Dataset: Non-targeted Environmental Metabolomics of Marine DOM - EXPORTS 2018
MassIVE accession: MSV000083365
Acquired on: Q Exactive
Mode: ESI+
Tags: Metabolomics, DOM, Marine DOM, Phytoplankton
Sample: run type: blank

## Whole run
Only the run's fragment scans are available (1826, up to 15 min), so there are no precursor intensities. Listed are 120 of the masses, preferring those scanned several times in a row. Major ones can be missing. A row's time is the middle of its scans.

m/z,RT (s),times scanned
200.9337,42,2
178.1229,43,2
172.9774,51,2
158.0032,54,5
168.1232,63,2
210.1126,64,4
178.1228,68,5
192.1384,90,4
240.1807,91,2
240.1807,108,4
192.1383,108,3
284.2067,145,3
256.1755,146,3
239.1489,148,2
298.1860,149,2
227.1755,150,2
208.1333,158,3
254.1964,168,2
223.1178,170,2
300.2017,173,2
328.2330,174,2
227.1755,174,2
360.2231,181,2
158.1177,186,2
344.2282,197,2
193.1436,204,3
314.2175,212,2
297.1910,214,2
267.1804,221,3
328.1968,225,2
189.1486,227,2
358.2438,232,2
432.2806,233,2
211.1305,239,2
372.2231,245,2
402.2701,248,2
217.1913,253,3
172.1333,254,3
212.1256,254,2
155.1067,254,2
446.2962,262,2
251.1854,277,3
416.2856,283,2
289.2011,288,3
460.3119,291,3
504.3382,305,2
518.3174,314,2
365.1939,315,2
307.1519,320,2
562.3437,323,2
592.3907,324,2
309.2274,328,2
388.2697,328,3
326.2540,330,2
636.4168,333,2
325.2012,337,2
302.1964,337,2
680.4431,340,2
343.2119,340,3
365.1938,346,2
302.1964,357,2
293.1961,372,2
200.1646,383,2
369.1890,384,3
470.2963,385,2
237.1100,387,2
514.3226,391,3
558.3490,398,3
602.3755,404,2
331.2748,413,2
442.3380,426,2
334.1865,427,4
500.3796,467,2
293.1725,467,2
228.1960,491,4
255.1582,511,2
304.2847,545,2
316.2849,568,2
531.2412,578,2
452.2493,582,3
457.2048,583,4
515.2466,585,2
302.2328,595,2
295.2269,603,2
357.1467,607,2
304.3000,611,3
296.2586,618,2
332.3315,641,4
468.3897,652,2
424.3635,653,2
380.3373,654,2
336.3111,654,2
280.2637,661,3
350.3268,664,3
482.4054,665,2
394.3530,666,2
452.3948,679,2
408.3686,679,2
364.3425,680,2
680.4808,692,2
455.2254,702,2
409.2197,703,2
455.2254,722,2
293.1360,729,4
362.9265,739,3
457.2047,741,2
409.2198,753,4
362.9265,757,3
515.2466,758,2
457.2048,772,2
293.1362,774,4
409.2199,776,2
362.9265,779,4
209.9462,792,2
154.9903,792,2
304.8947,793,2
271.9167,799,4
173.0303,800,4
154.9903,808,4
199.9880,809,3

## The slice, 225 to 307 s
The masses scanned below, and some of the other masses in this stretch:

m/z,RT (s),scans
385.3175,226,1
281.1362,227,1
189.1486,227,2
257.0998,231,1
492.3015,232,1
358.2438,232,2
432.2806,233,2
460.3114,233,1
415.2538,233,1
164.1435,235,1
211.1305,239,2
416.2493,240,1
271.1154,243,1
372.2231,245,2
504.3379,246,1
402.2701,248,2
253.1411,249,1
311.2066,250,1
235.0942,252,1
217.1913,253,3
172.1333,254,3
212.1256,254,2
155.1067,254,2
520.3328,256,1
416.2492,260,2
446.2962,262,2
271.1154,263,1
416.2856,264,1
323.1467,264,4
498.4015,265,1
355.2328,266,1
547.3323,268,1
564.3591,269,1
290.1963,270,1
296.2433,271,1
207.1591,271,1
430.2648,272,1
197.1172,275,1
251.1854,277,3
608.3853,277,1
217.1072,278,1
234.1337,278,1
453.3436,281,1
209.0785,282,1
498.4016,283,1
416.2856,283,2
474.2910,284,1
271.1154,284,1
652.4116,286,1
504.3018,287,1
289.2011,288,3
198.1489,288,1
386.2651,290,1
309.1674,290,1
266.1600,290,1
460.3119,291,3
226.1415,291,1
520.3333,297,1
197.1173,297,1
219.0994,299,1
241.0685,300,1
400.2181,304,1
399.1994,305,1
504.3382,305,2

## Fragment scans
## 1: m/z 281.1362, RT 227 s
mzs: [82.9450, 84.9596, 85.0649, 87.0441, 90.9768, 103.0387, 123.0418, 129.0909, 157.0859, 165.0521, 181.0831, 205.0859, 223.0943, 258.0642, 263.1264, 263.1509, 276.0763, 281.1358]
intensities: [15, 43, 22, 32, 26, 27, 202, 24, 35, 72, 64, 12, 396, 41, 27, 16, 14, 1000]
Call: C13H22NaO5+; most likely C13H22O5 as [M+Na]+. No structure assigned. (p = 0.75)

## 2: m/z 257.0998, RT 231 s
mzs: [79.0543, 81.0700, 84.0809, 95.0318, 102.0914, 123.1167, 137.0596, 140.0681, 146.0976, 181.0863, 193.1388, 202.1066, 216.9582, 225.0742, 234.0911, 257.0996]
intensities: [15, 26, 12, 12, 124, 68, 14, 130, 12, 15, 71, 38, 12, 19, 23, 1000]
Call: Mass differences fit CH4O to 225.0742. Low-mass fragments fit 102.0914 C5H12NO+, 84.0809 C5H10N+, 81.0700 C6H9+, 79.0543 C6H7+.

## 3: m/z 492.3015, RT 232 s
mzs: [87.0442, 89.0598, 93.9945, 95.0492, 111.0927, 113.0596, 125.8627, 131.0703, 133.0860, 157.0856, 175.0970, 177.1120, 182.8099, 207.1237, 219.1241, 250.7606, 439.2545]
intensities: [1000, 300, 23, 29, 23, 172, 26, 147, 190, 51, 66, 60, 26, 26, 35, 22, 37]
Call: [M+NH4]+ of C20H42O12; a weak lead is OCCOCCOCCOCCOCCOOCCOCCOCCOCCOCCO or something close to it. (p = 0.52). Likely class: Organooxygen compounds.
Possible structures for C20H42O12 [M+NH4]+ (probability):
  OCCOCCOCCOCCOCCOOCCOCCOCCOCCOCCO, p=20%
  other, p=80%

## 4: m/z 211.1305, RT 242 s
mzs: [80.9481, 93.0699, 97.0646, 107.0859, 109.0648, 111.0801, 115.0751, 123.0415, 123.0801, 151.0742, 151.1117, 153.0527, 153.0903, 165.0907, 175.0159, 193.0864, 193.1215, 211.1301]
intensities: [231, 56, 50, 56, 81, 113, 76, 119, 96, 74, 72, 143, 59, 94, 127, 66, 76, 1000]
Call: Low-mass fragments fit 115.0751 C6H11O2+.

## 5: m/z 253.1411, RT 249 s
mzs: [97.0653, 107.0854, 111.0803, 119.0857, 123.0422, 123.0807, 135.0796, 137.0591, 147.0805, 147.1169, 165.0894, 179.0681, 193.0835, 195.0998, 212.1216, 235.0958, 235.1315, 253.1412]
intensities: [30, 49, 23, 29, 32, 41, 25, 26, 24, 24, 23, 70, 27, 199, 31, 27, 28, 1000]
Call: Mass differences fit H2O to 235.1315. Best ion formula, uncertain: C12H22NaO4+. (p = 0.73)

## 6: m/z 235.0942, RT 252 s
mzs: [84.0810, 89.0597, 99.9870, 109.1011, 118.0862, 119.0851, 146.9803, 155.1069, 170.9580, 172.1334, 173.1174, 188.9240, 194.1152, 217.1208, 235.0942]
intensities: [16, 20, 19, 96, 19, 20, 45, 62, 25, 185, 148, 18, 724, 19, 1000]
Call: Low-mass fragments fit 155.1069 C9H15O2+, 109.1011 C8H13+.

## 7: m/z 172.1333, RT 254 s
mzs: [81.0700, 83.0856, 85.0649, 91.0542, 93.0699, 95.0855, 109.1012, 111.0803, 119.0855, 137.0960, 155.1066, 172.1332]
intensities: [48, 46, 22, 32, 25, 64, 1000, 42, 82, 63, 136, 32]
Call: The ion is C9H18NO2+. (p = 1.00)

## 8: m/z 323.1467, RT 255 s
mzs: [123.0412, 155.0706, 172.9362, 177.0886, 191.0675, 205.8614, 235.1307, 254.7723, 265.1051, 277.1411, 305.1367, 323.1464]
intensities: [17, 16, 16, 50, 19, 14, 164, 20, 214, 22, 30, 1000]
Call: C15H24NaO6+; most likely C15H24O6 as [M+Na]+. No structure assigned. (p = 0.96)

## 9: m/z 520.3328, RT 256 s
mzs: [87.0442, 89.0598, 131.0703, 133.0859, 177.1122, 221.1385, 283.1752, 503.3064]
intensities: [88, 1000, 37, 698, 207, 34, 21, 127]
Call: undecaethylene glycol, C22H46O12, [M+NH4]+, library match (level 2). SMILES OCCOCCOCCOCCOCCOCCOCCOCCOCCOCCOCCO

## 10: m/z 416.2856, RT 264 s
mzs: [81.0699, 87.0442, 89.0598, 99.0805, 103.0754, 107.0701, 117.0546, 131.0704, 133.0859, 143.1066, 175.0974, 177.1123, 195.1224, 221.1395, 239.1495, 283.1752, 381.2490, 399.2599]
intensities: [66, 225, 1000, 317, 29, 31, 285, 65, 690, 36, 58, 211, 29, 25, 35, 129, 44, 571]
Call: C18H42NO9+; most likely C18H38O9 as [M+NH4]+. No structure assigned. (p = 0.95)

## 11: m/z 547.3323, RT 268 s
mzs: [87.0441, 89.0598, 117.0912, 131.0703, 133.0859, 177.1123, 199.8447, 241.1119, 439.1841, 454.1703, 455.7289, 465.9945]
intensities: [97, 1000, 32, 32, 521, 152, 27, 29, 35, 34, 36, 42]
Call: Likely dodecaethylene glycol, OCCOCCOCCOCCOCCOCCOCCOCCOCCOCCOCCOCCO (C24H50O13, [M+H]+). (p = 0.83). Likely class: Organooxygen compounds.
Possible structures for C24H50O13 [M+H]+ (probability):
  dodecaethylene glycol, OCCOCCOCCOCCOCCOCCOCCOCCOCCOCCOCCOCCO, p=83%
  other, p=17%

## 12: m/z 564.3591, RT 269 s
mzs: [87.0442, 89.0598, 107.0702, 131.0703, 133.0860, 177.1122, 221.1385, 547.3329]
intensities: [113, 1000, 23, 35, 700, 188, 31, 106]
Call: Appears at about the same time as scan 11, and together they fit one molecule, C24H50O13, as [M+H]+ there and [M+NH4]+ here. C24H50O13, seen as [M+NH4]+. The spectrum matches dodecaethylene glycol, OCCOCCOCCOCCOCCOCCOCCOCCOCCOCCOCCOCCO (MSI level 2). A positional isomer or stereoisomer could give the same spectrum. Compound class: Organic oxygen compounds > Organooxygen compounds.

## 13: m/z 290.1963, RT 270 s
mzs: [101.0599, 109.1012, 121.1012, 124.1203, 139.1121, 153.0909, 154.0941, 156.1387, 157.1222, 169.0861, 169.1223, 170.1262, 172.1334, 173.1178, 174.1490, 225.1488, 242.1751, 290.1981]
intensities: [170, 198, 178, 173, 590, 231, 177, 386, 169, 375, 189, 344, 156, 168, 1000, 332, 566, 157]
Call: Best ion formula, uncertain: C14H28NO5+. (p = 0.82)

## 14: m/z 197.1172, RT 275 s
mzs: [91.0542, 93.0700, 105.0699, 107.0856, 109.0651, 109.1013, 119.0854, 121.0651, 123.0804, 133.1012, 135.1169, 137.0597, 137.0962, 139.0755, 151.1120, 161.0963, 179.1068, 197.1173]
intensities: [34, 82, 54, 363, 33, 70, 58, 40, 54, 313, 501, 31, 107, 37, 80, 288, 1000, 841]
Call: [M+H]+, C11H16O3, C1(C)(C)CC(O)CC2(C)OC(=O)C=C12, Loliolide [level 2]

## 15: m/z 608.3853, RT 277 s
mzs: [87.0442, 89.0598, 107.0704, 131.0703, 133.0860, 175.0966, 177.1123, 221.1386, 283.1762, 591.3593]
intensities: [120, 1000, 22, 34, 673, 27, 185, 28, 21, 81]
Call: Formula C26H54O14, ion [M+NH4]+. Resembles HO-PEG13-OH (C(COCCOCCOCCOCCOCCOCCOCCO)OCCOCCOCCOCCOCCO) but not peak for peak; possibly an isomer.

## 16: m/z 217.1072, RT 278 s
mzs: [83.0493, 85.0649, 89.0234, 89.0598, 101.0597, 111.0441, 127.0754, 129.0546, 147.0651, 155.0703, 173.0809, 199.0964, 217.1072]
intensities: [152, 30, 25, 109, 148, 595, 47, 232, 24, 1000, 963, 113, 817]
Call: The ion is C10H17O5+. (p = 0.99)

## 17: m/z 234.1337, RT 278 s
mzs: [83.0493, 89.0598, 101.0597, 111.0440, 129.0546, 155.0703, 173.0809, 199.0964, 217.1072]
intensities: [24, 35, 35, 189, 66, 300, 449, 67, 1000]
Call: The ion is C10H20NO5+. (p = 1.00)

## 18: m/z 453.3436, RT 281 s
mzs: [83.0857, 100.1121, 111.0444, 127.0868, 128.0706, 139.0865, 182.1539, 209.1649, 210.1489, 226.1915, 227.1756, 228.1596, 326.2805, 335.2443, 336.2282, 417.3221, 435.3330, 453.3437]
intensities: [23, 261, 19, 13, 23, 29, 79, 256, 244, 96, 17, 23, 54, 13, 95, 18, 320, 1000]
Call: The ion is C24H45N4O4+. (p = 1.00) Likely class: Lactams.

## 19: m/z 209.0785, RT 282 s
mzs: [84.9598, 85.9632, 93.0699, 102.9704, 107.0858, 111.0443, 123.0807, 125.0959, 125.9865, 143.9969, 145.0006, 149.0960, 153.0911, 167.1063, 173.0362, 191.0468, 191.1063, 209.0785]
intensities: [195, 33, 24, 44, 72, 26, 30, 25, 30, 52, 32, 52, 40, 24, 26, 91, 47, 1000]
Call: Best ion formula, uncertain: C9H14NaO4+. The call may need more than this one scan.

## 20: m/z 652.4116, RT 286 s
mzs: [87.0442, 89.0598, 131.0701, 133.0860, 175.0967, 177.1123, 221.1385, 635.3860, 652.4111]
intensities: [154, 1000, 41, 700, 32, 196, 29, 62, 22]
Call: [M+NH4]+ of C28H58O15. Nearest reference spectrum HO-PEG14-OH, OCCOCCOCCOCCOCCOCCOCCOCCOCCOCCOCCOCCOCCOCCO; the fit is partial, so an isomer is as likely.

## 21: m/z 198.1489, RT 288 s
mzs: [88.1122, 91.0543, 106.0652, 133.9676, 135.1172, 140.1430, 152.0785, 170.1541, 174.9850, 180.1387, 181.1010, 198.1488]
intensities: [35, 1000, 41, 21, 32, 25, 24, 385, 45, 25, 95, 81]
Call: The ion is C11H20NO2+. (p = 0.97)

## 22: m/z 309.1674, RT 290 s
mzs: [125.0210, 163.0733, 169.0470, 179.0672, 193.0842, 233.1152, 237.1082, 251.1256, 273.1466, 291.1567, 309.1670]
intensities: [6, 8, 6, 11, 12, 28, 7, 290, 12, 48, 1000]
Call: Mass differences fit H2O to 291.1567. C15H26NaO5+; most likely C15H26O5 as [M+Na]+. No structure assigned. (p = 0.85)

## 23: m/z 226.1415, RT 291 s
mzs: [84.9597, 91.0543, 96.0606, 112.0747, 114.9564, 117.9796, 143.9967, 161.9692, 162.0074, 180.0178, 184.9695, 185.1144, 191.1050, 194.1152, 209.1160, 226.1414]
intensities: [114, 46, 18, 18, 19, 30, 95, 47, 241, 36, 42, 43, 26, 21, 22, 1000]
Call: Mass differences fit H2O + NH3 to 191.1050.

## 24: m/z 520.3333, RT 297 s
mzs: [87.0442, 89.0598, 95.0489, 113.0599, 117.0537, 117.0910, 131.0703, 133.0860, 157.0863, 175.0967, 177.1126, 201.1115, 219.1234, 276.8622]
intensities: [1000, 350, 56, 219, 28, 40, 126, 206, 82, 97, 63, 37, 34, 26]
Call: Likely undecaethylene glycol, OCCOCCOCCOCCOCCOCCOCCOCCOCCOCCOCCO (C22H46O12, [M+NH4]+). (p = 0.71). Likely class: Organooxygen compounds.
Possible structures for C22H46O12 [M+NH4]+ (probability):
  undecaethylene glycol, OCCOCCOCCOCCOCCOCCOCCOCCOCCOCCOCCO, p=71%
  other, p=29%

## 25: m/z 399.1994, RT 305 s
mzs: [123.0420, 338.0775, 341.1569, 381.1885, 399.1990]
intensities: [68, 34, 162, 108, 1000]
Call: Mass differences fit H2O to 381.1885. Best ion formula, uncertain: C18H32NaO8+. (p = 0.85)

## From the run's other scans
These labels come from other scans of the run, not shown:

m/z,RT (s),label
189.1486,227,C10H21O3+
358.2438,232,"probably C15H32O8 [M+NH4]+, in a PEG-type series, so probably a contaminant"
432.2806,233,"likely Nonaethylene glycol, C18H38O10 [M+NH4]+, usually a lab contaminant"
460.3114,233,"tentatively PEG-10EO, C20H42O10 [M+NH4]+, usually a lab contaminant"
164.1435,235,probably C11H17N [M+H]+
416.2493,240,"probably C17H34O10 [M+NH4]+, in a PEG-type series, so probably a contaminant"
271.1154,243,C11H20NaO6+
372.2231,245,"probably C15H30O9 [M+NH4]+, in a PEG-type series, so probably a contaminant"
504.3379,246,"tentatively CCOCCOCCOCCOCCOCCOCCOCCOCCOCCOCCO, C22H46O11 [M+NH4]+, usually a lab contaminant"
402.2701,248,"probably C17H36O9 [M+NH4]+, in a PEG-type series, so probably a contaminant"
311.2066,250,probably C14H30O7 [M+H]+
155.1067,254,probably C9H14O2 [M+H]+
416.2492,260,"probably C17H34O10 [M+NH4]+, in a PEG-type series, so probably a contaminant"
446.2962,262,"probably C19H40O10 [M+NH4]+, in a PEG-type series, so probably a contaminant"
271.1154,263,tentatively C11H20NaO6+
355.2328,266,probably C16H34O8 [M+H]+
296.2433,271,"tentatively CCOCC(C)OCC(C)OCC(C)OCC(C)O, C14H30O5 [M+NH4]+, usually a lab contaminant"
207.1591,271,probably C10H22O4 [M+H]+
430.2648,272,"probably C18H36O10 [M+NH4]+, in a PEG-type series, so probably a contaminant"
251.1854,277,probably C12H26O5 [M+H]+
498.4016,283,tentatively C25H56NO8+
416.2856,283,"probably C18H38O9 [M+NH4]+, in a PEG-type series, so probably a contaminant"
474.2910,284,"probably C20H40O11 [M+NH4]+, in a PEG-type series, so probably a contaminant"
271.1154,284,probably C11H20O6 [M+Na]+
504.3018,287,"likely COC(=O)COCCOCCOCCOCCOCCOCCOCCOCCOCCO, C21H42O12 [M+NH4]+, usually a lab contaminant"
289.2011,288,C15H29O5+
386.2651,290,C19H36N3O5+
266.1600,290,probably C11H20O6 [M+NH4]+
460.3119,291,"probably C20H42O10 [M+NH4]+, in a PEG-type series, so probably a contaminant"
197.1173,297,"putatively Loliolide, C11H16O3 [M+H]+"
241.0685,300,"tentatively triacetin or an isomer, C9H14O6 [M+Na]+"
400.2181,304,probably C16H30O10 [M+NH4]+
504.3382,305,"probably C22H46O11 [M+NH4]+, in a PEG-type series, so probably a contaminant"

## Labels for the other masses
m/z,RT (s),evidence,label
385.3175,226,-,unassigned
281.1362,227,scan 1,probably C13H22O5 [M+Na]+
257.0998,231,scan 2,unassigned
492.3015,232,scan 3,"tentatively OCCOCCOCCOCCOCCOOCCOCCOCCOCCOCCO or an isomer, C20H42O12 [M+NH4]+, usually a lab contaminant"
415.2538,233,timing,"probably [M+H]+ of the molecule that gives 432.2806 (likely Nonaethylene glycol), usually a lab contaminant"
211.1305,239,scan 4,unassigned
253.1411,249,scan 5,tentatively C12H22NaO4+
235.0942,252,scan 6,unassigned
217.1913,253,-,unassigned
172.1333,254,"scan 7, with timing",probably [M+NH4]+ of the molecule that gives 155.1067 (C9H14O2)
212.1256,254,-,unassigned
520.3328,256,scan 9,"putatively undecaethylene glycol, C22H46O12 [M+NH4]+, usually a lab contaminant"
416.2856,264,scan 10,"probably C18H38O9 [M+NH4]+, in a PEG-type series, so probably a contaminant"
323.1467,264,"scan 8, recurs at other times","probably C15H24O6 [M+Na]+ (perhaps background, or a peak's tail)"
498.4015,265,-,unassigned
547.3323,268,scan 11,"likely dodecaethylene glycol, C24H50O13 [M+H]+, usually a lab contaminant"
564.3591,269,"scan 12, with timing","probably [M+NH4]+ of the molecule that gives 547.3323 (likely dodecaethylene glycol), usually a lab contaminant"
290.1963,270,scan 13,tentatively C14H28NO5+
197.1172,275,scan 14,"putatively Loliolide, C11H16O3 [M+H]+"
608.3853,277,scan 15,"tentatively HO-PEG13-OH or an isomer, C26H54O14 [M+NH4]+, usually a lab contaminant"
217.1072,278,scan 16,C10H17O5+
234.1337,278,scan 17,C10H20NO5+
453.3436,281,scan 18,C24H45N4O4+
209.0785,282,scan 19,tentatively C9H14NaO4+
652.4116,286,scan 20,"tentatively HO-PEG14-OH or an isomer, C28H58O15 [M+NH4]+, usually a lab contaminant"
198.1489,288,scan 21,C11H20NO2+
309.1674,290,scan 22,probably C15H26O5 [M+Na]+
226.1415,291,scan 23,unassigned
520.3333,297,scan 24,"likely undecaethylene glycol, C22H46O12 [M+NH4]+, usually a lab contaminant"
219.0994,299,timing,probably [M+Na]+ of the molecule that gives 197.1173 (putatively Loliolide)
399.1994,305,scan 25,tentatively C18H32NaO8+

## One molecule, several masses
- At 233 s, 2 masses probably come from one molecule, likely Nonaethylene glycol (C18H38O10), usually a lab contaminant: 432.2806 [M+NH4]+ and 415.2538 [M+H]+.
- At 254 s, 2 masses probably come from one molecule, C9H14O2: 155.1067 [M+H]+ and 172.1333 [M+NH4]+.
- At 268 s, 2 masses probably come from one molecule, likely dodecaethylene glycol (C24H50O13), usually a lab contaminant: 547.3323 [M+H]+ and 564.3591 [M+NH4]+.
- At 297 s, 2 masses probably come from one molecule, putatively Loliolide (C11H16O3): 197.1173 [M+H]+ and 219.0994 [M+Na]+.